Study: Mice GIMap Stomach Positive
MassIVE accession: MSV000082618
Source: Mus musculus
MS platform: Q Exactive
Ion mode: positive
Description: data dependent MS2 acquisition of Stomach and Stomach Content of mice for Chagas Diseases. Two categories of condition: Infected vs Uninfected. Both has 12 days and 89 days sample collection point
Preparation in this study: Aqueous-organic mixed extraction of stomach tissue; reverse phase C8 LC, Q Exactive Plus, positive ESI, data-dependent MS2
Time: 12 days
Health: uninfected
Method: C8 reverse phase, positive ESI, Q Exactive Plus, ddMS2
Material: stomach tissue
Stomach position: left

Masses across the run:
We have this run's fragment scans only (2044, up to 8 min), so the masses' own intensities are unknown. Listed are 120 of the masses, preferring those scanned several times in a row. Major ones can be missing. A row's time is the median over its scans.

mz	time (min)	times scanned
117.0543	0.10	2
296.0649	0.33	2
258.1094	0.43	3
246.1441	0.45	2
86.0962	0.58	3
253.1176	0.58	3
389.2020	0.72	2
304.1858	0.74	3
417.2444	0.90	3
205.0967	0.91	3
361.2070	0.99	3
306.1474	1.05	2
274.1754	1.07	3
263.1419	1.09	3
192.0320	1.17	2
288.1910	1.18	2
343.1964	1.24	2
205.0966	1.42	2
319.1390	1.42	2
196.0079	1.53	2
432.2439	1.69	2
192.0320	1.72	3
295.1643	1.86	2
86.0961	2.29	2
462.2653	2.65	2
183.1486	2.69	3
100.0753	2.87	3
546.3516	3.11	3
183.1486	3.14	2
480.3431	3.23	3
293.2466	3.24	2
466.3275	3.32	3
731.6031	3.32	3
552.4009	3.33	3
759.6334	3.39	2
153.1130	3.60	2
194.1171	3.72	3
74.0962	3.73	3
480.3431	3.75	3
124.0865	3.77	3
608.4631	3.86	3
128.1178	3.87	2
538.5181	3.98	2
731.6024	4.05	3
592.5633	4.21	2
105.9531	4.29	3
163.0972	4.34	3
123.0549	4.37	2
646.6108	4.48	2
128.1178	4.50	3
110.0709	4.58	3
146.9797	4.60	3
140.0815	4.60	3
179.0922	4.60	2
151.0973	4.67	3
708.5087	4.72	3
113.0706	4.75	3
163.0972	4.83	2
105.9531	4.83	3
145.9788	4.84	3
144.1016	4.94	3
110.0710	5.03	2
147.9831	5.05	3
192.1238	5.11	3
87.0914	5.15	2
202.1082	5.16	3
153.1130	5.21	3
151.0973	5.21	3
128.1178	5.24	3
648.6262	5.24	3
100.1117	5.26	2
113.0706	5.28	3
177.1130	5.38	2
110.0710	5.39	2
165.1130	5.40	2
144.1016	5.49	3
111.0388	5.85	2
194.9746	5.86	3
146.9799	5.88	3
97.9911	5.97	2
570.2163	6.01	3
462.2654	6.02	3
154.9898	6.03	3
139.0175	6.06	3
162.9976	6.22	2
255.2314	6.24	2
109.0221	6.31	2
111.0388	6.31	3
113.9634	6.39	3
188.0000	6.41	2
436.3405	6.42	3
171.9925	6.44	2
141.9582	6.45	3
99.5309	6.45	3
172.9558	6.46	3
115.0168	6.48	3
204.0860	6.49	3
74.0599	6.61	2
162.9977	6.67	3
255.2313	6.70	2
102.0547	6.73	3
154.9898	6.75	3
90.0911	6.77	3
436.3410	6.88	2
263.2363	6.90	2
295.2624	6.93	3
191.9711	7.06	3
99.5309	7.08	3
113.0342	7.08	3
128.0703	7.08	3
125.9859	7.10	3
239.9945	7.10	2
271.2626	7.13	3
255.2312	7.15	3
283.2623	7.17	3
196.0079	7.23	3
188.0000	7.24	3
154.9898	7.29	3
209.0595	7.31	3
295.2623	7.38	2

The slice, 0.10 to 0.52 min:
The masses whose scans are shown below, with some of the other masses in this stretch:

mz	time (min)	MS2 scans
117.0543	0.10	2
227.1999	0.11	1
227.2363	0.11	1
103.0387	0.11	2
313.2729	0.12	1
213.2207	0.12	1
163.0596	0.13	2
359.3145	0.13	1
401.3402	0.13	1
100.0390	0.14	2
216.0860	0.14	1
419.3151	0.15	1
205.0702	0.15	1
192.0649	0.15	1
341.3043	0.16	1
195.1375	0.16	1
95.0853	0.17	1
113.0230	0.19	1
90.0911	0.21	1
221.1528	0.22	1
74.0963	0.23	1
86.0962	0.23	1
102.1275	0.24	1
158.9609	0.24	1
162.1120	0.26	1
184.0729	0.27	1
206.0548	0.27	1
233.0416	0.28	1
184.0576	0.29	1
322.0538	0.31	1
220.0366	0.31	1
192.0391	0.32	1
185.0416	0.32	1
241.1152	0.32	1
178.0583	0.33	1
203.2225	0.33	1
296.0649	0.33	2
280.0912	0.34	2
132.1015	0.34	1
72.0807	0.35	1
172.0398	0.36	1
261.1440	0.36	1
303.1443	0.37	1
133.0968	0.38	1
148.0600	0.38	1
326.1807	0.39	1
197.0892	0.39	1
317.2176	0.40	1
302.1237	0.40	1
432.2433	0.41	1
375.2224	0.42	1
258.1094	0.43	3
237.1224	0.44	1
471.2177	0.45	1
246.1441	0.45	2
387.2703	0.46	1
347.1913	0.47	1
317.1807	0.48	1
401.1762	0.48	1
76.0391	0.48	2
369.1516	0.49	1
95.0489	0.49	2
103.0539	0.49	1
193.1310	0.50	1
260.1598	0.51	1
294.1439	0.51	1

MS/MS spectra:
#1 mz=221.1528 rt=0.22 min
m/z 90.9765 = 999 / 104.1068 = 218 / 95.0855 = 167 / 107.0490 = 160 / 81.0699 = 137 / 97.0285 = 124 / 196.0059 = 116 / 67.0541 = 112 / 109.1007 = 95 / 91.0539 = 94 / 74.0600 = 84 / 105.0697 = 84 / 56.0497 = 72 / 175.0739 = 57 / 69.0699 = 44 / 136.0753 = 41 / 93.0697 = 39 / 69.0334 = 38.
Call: The ion is C14H21O2+. Some main peaks are unassigned, so the spectrum may be mixed.

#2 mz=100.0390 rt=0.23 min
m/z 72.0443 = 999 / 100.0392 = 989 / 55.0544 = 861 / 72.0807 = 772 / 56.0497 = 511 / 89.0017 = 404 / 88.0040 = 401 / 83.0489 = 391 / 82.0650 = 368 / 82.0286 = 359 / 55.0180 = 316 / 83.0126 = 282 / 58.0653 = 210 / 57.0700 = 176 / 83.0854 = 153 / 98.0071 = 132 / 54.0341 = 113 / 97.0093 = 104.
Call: Likely formula C4H5NO2 ([M+H]+, ion C4H6NO2+).

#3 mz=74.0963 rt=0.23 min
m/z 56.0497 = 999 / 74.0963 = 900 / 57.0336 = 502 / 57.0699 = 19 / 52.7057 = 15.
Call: Ion formula probably C4H12N+.

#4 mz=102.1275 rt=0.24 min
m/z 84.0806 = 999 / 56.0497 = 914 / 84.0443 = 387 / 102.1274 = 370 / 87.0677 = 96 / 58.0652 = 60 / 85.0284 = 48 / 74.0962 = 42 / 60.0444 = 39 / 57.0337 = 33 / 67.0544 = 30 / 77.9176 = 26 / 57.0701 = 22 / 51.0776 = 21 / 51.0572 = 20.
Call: The ion is C6H16N+.

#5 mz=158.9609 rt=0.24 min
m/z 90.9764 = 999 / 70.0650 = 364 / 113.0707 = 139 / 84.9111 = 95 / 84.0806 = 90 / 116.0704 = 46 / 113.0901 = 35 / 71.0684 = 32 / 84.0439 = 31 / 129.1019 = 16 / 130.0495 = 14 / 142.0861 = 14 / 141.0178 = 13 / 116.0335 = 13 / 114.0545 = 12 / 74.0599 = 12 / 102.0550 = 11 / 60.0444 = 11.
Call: Likely inorganic or metal-containing ion. This scan alone may not settle the call. (p = 0.78)

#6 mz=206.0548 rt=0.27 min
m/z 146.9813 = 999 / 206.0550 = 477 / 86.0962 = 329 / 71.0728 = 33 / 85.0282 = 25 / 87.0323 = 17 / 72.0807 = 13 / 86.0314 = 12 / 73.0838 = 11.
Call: [M+Na]+ of C5H14NO4P, probably Phosphocholine, C[N+](C)(C)CCOP(=O)([O-])O. (p = 0.90). Likely class: Organic phosphoric acids and derivatives.
Candidates for C5H14NO4P [M+Na]+, with the chance of each: 90% Phosphocholine, C[N+](C)(C)CCOP(=O)([O-])O | 10% something else
Peak formulas, by exact mass: 86.0962: C5H12N+ (loss of H2NaO4P) | 146.9813: C2H5NaO4P+ (loss of C3H9N) | 206.0550: C5H14NNaO4P+ (precursor)

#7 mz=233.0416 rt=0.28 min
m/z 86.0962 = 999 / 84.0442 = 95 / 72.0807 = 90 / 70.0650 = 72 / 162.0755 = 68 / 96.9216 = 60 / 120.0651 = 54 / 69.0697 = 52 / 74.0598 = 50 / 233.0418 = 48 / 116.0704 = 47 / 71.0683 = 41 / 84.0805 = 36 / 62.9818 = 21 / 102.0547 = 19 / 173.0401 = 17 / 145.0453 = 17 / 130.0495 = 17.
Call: Small ions: 84.0442 C4H6NO+, 74.0598 C3H8NO+, 72.0807 C4H10N+, 70.0650 C4H8N+.

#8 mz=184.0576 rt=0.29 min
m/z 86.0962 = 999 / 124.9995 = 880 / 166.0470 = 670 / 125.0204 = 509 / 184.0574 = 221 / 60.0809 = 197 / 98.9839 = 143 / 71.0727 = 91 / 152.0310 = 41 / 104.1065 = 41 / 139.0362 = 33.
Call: Ion formula probably C6H11NNaO4+.

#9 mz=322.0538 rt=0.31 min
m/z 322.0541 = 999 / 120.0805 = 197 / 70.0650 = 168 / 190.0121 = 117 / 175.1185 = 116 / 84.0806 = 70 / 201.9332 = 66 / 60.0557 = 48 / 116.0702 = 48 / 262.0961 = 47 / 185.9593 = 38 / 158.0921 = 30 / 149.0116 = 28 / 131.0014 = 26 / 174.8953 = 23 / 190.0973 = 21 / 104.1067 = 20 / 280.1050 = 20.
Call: Formula candidates: C8H13N5O7P+, score 0.24. Neutral losses: C5H8O4 to 190.0121. Small ions: 158.0921 C6H12N3O2+, 120.0805 C8H10N+, 116.0702 C5H10NO2+, 104.1067 C5H14NO+, 84.0806 C5H10N+, 70.0650 C4H8N+. Possible markers: 120.0805 (phenylalanine immonium), 84.0806 (lysine or pipecolate immonium), 70.0650 (proline immonium).

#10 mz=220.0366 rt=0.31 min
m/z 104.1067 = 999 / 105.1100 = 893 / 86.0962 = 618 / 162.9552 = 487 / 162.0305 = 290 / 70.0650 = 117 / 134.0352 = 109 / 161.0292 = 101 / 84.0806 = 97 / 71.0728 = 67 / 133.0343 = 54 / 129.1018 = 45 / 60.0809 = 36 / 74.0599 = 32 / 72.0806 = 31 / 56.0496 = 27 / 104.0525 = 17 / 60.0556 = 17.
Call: Ion formula probably C9H11KNO3+. This scan alone may not settle the call. Some main peaks are unassigned, so the spectrum may be mixed.

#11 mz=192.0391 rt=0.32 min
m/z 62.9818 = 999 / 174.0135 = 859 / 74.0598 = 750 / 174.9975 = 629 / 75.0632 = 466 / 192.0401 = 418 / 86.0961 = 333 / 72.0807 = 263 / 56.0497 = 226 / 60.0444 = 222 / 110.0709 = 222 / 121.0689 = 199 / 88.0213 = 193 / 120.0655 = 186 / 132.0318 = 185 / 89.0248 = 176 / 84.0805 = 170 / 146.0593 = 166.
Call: Small ions: 60.0444 C2H6NO+, 56.0497 C3H6N+.

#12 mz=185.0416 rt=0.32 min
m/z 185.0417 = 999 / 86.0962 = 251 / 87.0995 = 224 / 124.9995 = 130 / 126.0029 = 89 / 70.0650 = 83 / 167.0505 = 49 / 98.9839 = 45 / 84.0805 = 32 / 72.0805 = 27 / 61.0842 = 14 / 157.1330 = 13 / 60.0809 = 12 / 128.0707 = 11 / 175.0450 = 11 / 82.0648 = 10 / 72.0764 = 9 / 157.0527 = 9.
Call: No confident match or formula.

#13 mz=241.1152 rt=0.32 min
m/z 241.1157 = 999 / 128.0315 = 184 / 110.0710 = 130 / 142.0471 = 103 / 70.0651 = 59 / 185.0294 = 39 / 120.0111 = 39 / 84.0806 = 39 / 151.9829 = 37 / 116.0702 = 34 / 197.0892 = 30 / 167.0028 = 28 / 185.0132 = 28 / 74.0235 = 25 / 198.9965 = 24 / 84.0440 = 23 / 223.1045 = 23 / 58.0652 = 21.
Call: Ion formula probably C9H18N2NaO4+. (p = 0.86). Likely class: Carboxylic acids and derivatives. This scan alone may not settle the call.
Peak formulas, by exact mass: 58.0652: C3H8N+ (loss of C6H10NNaO4) | 70.0651: C4H8N+ (loss of C5H10NNaO4) | 74.0235: C2H4NO2+ (loss of C7H14NNaO2) | 84.0440: C4H6NO+ (loss of C5H12NNaO3) | 84.0806: C5H10N+ (loss of C4H8NNaO4) | 116.0702: C5H10NO2+ (loss of C4H8NNaO2) | 128.0315: C3H7NNaO3+ (loss of C6H11NO) | 142.0471: C4H9NNaO3+ (loss of C5H9NO) | 197.0892: C7H14N2NaO3+ (loss of C2H4O) | 223.1045: C9H16N2NaO3+ (loss of H2O) | 241.1157: C9H18N2NaO4+ (precursor)

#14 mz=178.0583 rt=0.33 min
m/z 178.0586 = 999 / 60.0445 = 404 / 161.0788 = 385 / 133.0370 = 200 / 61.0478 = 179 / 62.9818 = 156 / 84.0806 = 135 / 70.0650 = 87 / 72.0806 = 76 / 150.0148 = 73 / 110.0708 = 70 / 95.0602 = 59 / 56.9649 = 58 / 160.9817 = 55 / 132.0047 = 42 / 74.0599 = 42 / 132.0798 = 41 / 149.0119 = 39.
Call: [M+Na]+ of C6H9N3O2, probably histidine, NC(Cc1c[nH]cn1)C(=O)O.

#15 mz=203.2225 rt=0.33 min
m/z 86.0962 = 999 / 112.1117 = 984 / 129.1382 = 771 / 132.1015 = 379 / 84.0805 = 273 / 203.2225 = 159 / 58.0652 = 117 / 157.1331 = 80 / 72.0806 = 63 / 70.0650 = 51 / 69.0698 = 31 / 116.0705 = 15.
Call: [M+H]+ of C10H26N4; best candidate, uncertain: Spermine, NCCCNCCCCNCCCN. (p = 0.60). Likely class: Organonitrogen compounds.
Candidates for C10H26N4 [M+H]+, with the chance of each: 60% Spermine, NCCCNCCCCNCCCN | 40% something else
Peak formulas, by exact mass: 58.0652: C3H8N+ (loss of C7H19N3) | 70.0650: C4H8N+ | 72.0806: C4H10N+ (loss of C6H17N3) | 84.0805: C5H10N+ | 86.0962: C5H12N+ (loss of C5H15N3) | 129.1382: C7H17N2+ (loss of C3H10N2) | 203.2225: C10H27N4+ (precursor)

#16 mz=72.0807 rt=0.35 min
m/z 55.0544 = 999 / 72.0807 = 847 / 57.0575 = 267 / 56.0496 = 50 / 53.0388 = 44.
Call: The ion is C4H10N+. (p = 1.00).
Peak formulas, by exact mass: 55.0544: C4H7+ (loss of NH3) | 56.0496: C3H6N+ (loss of CH4) | 72.0807: C4H10N+ (precursor)

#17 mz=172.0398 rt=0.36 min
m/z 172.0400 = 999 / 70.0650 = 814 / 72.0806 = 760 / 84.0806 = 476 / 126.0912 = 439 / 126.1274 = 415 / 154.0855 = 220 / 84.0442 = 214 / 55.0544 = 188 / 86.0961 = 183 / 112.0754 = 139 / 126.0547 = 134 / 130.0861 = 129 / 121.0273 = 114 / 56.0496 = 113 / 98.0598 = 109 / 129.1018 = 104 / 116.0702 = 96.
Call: [M+Na]+ of C5H11NO2S; best candidate, uncertain: Methionine, CSCCC(N)C(=O)O. (p = 0.66).
Candidates for C5H11NO2S [M+Na]+, with the chance of each: 66% Methionine, CSCCC(N)C(=O)O | 34% something else
Peak formulas, by exact mass: 55.0544: C4H7+ (loss of CH4NNaO2S) | 56.0496: C3H6N+ (loss of C2H5NaO2S) | 70.0650: C4H8N+ (loss of CH3NaO2S) | 72.0806: C4H10N+ (loss of CHNaO2S) | 84.0442: C4H6NO+ | 84.0806: C5H10N+ (loss of HNaO2S) | 98.0598: C5H8NO+ | 116.0702: C5H10NO2+ (loss of HNaS) | 172.0400: C5H11NNaO2S+ (precursor)

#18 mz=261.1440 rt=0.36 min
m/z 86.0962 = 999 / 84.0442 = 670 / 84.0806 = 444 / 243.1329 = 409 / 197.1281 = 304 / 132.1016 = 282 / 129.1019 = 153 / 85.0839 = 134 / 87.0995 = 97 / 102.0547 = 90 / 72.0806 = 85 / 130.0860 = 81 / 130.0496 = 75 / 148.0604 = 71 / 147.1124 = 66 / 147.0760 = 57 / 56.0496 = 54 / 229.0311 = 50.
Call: Likely formula C11H20N2O5 ([M+H]+, ion C11H21N2O5+). (p = 0.93). Likely class: Carboxylic acids and derivatives. This scan alone may not settle the call.
Candidates for C11H20N2O5 [M+H]+, with the chance of each: 17% Glu-Leu, CC(C)CC(NC(=O)C(N)CCC(=O)O)C(=O)O | 9% glutamylisoleucine, CCC(C)C(NC(=O)C(N)CCC(=O)O)C(=O)O | 74% something else
Peak formulas, by exact mass: 56.0496: C3H6N+ | 72.0806: C4H10N+ (loss of C7H11NO5) | 84.0442: C4H6NO+ (loss of C7H15NO4) | 84.0806: C5H10N+ (loss of C6H11NO5) | 86.0962: C5H12N+ (loss of C6H9NO5) | 102.0547: C4H8NO2+ (loss of C7H13NO3) | 129.1019: C6H13N2O+ (loss of C5H8O4) | 130.0496: C5H8NO3+ (loss of C6H13NO2) | 130.0860: C6H12NO2+ (loss of C5H9NO3) | 132.1016: C6H14NO2+ (loss of C5H7NO3) | 147.0760: C5H11N2O3+ (loss of C6H10O2) | 147.1124: C6H15N2O2+ (loss of C5H6O3) | 148.0604: C5H10NO4+ (loss of C6H11NO) | 197.1281: C10H17N2O2+ (loss of CH2O2 + H2O) | 243.1329: C11H19N2O4+ (loss of H2O)

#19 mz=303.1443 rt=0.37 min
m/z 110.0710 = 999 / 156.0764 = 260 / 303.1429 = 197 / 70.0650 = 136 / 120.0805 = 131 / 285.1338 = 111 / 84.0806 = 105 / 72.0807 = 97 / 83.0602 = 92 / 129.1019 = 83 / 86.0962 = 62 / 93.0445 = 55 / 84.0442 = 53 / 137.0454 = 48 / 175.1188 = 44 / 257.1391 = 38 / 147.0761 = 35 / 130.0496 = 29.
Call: [M+H]+ of C15H18N4O3; a weak lead is Histidinyl-Phenylalanine, NC(Cc1cnc[nH]1)C(=O)NC(Cc1ccccc1)C(=O)O or something close to it. (p = 0.52). Likely class: Carboxylic acids and derivatives.
Candidates for C15H18N4O3 [M+H]+, with the chance of each: 34% Histidinyl-Phenylalanine, NC(Cc1cnc[nH]1)C(=O)NC(Cc1ccccc1)C(=O)O | 5% Phe-his, NC(Cc1ccccc1)C(=O)NC(Cc1cnc[nH]1)C(=O)O | 61% something else
Peak formulas, by exact mass: 70.0650: C4H8N+ | 72.0807: C4H10N+ | 83.0602: C4H7N2+ | 84.0442: C4H6NO+ | 84.0806: C5H10N+ | 86.0962: C5H12N+ | 93.0445: C5H5N2+ | 110.0710: C5H8N3+ (loss of C10H11NO3) | 120.0805: C8H10N+ (loss of C7H9N3O3) | 129.1019: C6H13N2O+ (loss of C9H6N2O2) | 137.0454: C5H5N4O+ (loss of C10H14O2) | 156.0764: C6H10N3O2+ (loss of C9H9NO) | 285.1338: C15H17N4O2+ (loss of H2O) | 303.1429: C15H19N4O3+ (precursor)

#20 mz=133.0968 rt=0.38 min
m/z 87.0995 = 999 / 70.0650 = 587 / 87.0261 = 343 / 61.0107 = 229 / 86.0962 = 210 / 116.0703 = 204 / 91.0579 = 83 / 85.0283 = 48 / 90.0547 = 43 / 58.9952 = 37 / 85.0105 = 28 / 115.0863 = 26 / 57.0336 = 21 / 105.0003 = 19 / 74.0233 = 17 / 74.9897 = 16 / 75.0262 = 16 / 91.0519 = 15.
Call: The ion is C5H13N2O2+. Some main peaks are unassigned, so the spectrum may be mixed.

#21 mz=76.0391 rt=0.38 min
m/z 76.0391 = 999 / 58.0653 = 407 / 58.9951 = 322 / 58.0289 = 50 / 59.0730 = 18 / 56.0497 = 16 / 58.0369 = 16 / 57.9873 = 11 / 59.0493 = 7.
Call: Likely formula C2H5NO2 ([M+H]+, ion C2H6NO2+).

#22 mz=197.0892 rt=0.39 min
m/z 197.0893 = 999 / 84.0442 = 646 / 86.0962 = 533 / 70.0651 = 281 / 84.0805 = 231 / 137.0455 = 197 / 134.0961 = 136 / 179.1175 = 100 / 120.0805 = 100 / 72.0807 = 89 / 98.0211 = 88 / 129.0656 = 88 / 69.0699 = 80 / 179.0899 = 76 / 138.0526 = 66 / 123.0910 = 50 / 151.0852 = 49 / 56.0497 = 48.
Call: Likely formula C7H14N2O3 ([M+Na]+, ion C7H14N2NaO3+). (p = 0.71). Likely class: Carboxylic acids and derivatives. This ion alone may not settle the call.
Peak formulas, by exact mass: 56.0497: C3H6N+ (loss of C4H8NNaO3) | 69.0699: C5H9+ (loss of C2H5N2NaO3) | 70.0651: C4H8N+ (loss of C3H6NNaO3) | 72.0807: C4H10N+ (loss of C3H4NNaO3) | 84.0442: C4H6NO+ (loss of C3H8NNaO2) | 84.0805: C5H10N+ (loss of C2H4NNaO3) | 86.0962: C5H12N+ (loss of C2H2NNaO3) | 98.0211: C2H5NNaO2+ (loss of C5H9NO) | 123.0910: C7H11N2+ | 129.0656: C5H9N2O2+ (loss of C2H5NaO) | 138.0526: C5H9NNaO2+ (loss of C2H5NO) | 197.0893: C7H14N2NaO3+ (precursor)

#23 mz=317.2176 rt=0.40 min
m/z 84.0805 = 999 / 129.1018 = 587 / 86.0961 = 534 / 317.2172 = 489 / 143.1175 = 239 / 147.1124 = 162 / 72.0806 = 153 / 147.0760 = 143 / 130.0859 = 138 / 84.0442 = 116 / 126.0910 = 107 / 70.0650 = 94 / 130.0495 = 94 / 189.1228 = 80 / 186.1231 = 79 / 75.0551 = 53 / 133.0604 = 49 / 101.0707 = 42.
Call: Likely formula C14H28N4O4 ([M+H]+, ion C14H29N4O4+). (p = 0.98). Likely class: Polypeptides.
Candidates for C14H28N4O4 [M+H]+, with the chance of each: 15% leucylglycyllysine, CC(C)CC(N)C(=O)NCC(=O)NC(CCCCN)C(=O)O | 6% isoleucylglycyllysine, CCC(C)C(N)C(=O)NCC(=O)NC(CCCCN)C(=O)O | 79% something else
Peak formulas, by exact mass: 70.0650: C4H8N+ | 72.0806: C4H10N+ | 75.0551: C2H7N2O+ | 84.0442: C4H6NO+ | 84.0805: C5H10N+ | 86.0961: C5H12N+ | 101.0707: C4H9N2O+ | 126.0910: C7H12NO+ (loss of C7H17N3O3) | 129.1018: C6H13N2O+ (loss of C8H16N2O3) | 130.0495: C5H8NO3+ (loss of C9H21N3O) | 130.0859: C6H12NO2+ (loss of C8H17N3O2) | 133.0604: C4H9N2O3+ (loss of C10H20N2O) | 143.1175: C7H15N2O+ (loss of C7H14N2O3) | 147.0760: C5H11N2O3+ (loss of C9H18N2O) | 147.1124: C6H15N2O2+ (loss of C8H14N2O2) | 186.1231: C8H16N3O2+ (loss of C6H13NO2) | 189.1228: C8H17N2O3+ (loss of C6H12N2O) | 317.2172: C14H29N4O4+ (precursor)

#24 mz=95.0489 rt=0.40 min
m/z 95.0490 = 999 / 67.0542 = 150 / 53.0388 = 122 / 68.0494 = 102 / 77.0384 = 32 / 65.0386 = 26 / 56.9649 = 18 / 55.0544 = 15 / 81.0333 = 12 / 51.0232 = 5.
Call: [M+H]+ of C6H6O; best candidate, uncertain: Phenol, Oc1ccccc1. (p = 0.67).
Candidates for C6H6O [M+H]+, with the chance of each: 67% Phenol, Oc1ccccc1 | 5% bicyclo[2.2.0]hex-5-en-2-one, O=C1CC2C=CC12 | 4% tricyclo[3.1.0.02,6]hexan-3-one, O=C1CC2C3C1C23 | 24% something else
Peak formulas, by exact mass: 53.0388: C4H5+ (loss of C2H2O) | 65.0386: C5H5+ (loss of CH2O) | 67.0542: C5H7+ (loss of CO) | 77.0384: C6H5+ (loss of H2O) | 81.0333: C5H5O+ (loss of CH2) | 95.0490: C6H7O+ (precursor)

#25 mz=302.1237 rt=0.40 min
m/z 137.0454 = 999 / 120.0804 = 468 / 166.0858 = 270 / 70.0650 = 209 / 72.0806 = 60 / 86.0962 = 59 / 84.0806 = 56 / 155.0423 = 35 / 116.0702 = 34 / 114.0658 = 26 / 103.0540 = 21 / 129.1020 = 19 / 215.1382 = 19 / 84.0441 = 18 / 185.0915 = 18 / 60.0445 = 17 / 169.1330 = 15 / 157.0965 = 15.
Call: Formula candidates: C14H16N5O3+, score 0.57; C14H24NO2S2+, score 0.13. The first would be C14H15N5O3 as [M+H]+. Assuming C14H16N5O3+: assigned product ions: 166.0858 C9H12NO2+, 137.0454 C5H5N4O+, 120.0804 C8H10N+, 84.0806 C5H10N+, 72.0806 C4H10N+, 70.0650 C4H8N+.

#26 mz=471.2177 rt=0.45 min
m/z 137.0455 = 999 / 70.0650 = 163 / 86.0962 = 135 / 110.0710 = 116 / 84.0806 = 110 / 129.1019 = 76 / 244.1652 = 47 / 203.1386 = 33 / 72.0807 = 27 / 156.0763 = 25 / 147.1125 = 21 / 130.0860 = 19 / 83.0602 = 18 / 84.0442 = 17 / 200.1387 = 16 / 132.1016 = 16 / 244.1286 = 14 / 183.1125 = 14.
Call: Formula candidates: C19H31N6O8+, score 0.09. Small ions: 137.0455 C5H5N4O+, 129.1019 C6H13N2O+, 110.0710 C5H8N3+, 86.0962 C5H12N+, 84.0806 C5H10N+, 70.0650 C4H8N+. Possible markers: 70.0650 (proline immonium).

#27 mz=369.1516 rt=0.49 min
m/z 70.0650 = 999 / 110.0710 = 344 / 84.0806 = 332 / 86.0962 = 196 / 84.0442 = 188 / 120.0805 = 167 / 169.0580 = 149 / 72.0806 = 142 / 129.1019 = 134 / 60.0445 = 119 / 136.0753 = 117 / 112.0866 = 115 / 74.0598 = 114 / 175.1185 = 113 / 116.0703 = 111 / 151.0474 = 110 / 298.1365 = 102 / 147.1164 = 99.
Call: Small ions: 147.1164 C11H15+, 136.0753 C8H10NO+, 129.1019 C6H13N2O+, 120.0805 C8H10N+, 116.0703 C5H10NO2+, 112.0866 C5H10N3+, 110.0710 C5H8N3+, 86.0962 C5H12N+, 84.0806 C5H10N+, 84.0442 C4H6NO+, 74.0598 C3H8NO+, 72.0806 C4H10N+, 70.0650 C4H8N+, 60.0445 C2H6NO+. Possible markers: 120.0805 (phenylalanine immonium), 110.0710 (histidine immonium), 86.0962 (leucine or isoleucine immonium).

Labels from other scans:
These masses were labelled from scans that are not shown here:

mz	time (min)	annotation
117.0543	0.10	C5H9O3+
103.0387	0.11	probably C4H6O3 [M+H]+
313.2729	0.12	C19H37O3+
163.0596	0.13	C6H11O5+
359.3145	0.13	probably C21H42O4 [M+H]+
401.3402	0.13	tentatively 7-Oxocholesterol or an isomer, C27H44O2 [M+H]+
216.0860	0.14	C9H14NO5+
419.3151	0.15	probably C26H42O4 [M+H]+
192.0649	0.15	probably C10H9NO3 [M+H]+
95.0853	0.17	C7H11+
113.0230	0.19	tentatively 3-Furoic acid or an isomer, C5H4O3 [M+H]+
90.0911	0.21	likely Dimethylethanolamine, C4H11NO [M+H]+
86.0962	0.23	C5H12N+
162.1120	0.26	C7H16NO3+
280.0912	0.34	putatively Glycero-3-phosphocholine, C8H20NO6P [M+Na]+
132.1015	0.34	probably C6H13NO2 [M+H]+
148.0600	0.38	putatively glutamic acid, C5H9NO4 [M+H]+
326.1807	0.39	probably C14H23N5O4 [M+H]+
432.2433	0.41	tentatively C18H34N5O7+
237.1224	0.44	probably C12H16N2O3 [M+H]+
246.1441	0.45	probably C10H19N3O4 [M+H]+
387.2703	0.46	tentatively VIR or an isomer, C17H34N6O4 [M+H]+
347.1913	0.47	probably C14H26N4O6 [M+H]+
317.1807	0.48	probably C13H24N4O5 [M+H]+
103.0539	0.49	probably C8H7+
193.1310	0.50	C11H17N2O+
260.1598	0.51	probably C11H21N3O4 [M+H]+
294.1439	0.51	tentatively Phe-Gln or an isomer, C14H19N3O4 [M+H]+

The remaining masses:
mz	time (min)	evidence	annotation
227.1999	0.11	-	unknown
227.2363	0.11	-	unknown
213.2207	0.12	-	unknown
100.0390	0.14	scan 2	probably C4H5NO2 [M+H]+
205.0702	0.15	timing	probably [2M+H]+ of the molecule that gives 103.0387 (C4H6O3)
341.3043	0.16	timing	probably [M+H-H2O]+ of the molecule that gives 359.3145 (C21H42O4)
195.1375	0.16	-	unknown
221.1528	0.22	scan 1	probably C14H21O2+ (the spectrum may be mixed)
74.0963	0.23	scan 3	tentatively C4H12N+
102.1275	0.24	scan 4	probably C6H16N+
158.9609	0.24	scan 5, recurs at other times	probably an inorganic or metal-containing ion (perhaps background, or a peak's tail)
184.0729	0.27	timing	probably [M+H]+ of the molecule that gives 206.0548 (likely Phosphocholine)
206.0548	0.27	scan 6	likely Phosphocholine, C5H14NO4P [M+Na]+
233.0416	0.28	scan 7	unknown
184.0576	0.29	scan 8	tentatively C6H11NNaO4+
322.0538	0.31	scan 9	unknown
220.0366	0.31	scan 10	tentatively C9H11KNO3+ (the spectrum may be mixed)
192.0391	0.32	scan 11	unknown
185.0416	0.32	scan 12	unknown
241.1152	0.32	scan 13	tentatively C9H18N2NaO4+
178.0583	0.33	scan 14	likely histidine, C6H9N3O2 [M+Na]+
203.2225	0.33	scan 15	tentatively Spermine, C10H26N4 [M+H]+
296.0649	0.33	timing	probably [M+K]+ of the molecule that gives 280.0912 (putatively Glycero-3-phosphocholine)
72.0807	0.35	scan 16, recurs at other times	C4H10N+ (perhaps background, or a peak's tail)
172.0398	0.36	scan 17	tentatively Methionine, C5H11NO2S [M+Na]+
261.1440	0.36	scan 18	probably C11H20N2O5 [M+H]+
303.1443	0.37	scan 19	tentatively Histidinyl-Phenylalanine or an isomer, C15H18N4O3 [M+H]+
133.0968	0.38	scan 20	probably C5H13N2O2+ (the spectrum may be mixed)
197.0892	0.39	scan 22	probably C7H14N2O3 [M+Na]+
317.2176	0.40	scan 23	probably C14H28N4O4 [M+H]+
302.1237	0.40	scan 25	unknown
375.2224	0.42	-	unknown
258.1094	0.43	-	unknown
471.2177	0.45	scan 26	unknown
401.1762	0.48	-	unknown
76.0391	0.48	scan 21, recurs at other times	probably C2H5NO2 [M+H]+ (perhaps background, or a peak's tail)
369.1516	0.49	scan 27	unknown
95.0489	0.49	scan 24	tentatively Phenol, C6H6O [M+H]+

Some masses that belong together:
- At 0.11 min, 2 masses probably come from one molecule, C4H6O3: 103.0387 [M+H]+ and 205.0702 [2M+H]+.
- At 0.13 min, 2 masses probably come from one molecule, C21H42O4: 359.3145 [M+H]+ and 341.3043 [M+H-H2O]+.
- At 0.27 min, 2 masses probably come from one molecule, likely Phosphocholine (C5H14NO4P): 206.0548 [M+Na]+ and 184.0729 [M+H]+.
- At 0.34 min, 2 masses probably come from one molecule, putatively Glycero-3-phosphocholine (C8H20NO6P): 280.0912 [M+Na]+ and 296.0649 [M+K]+.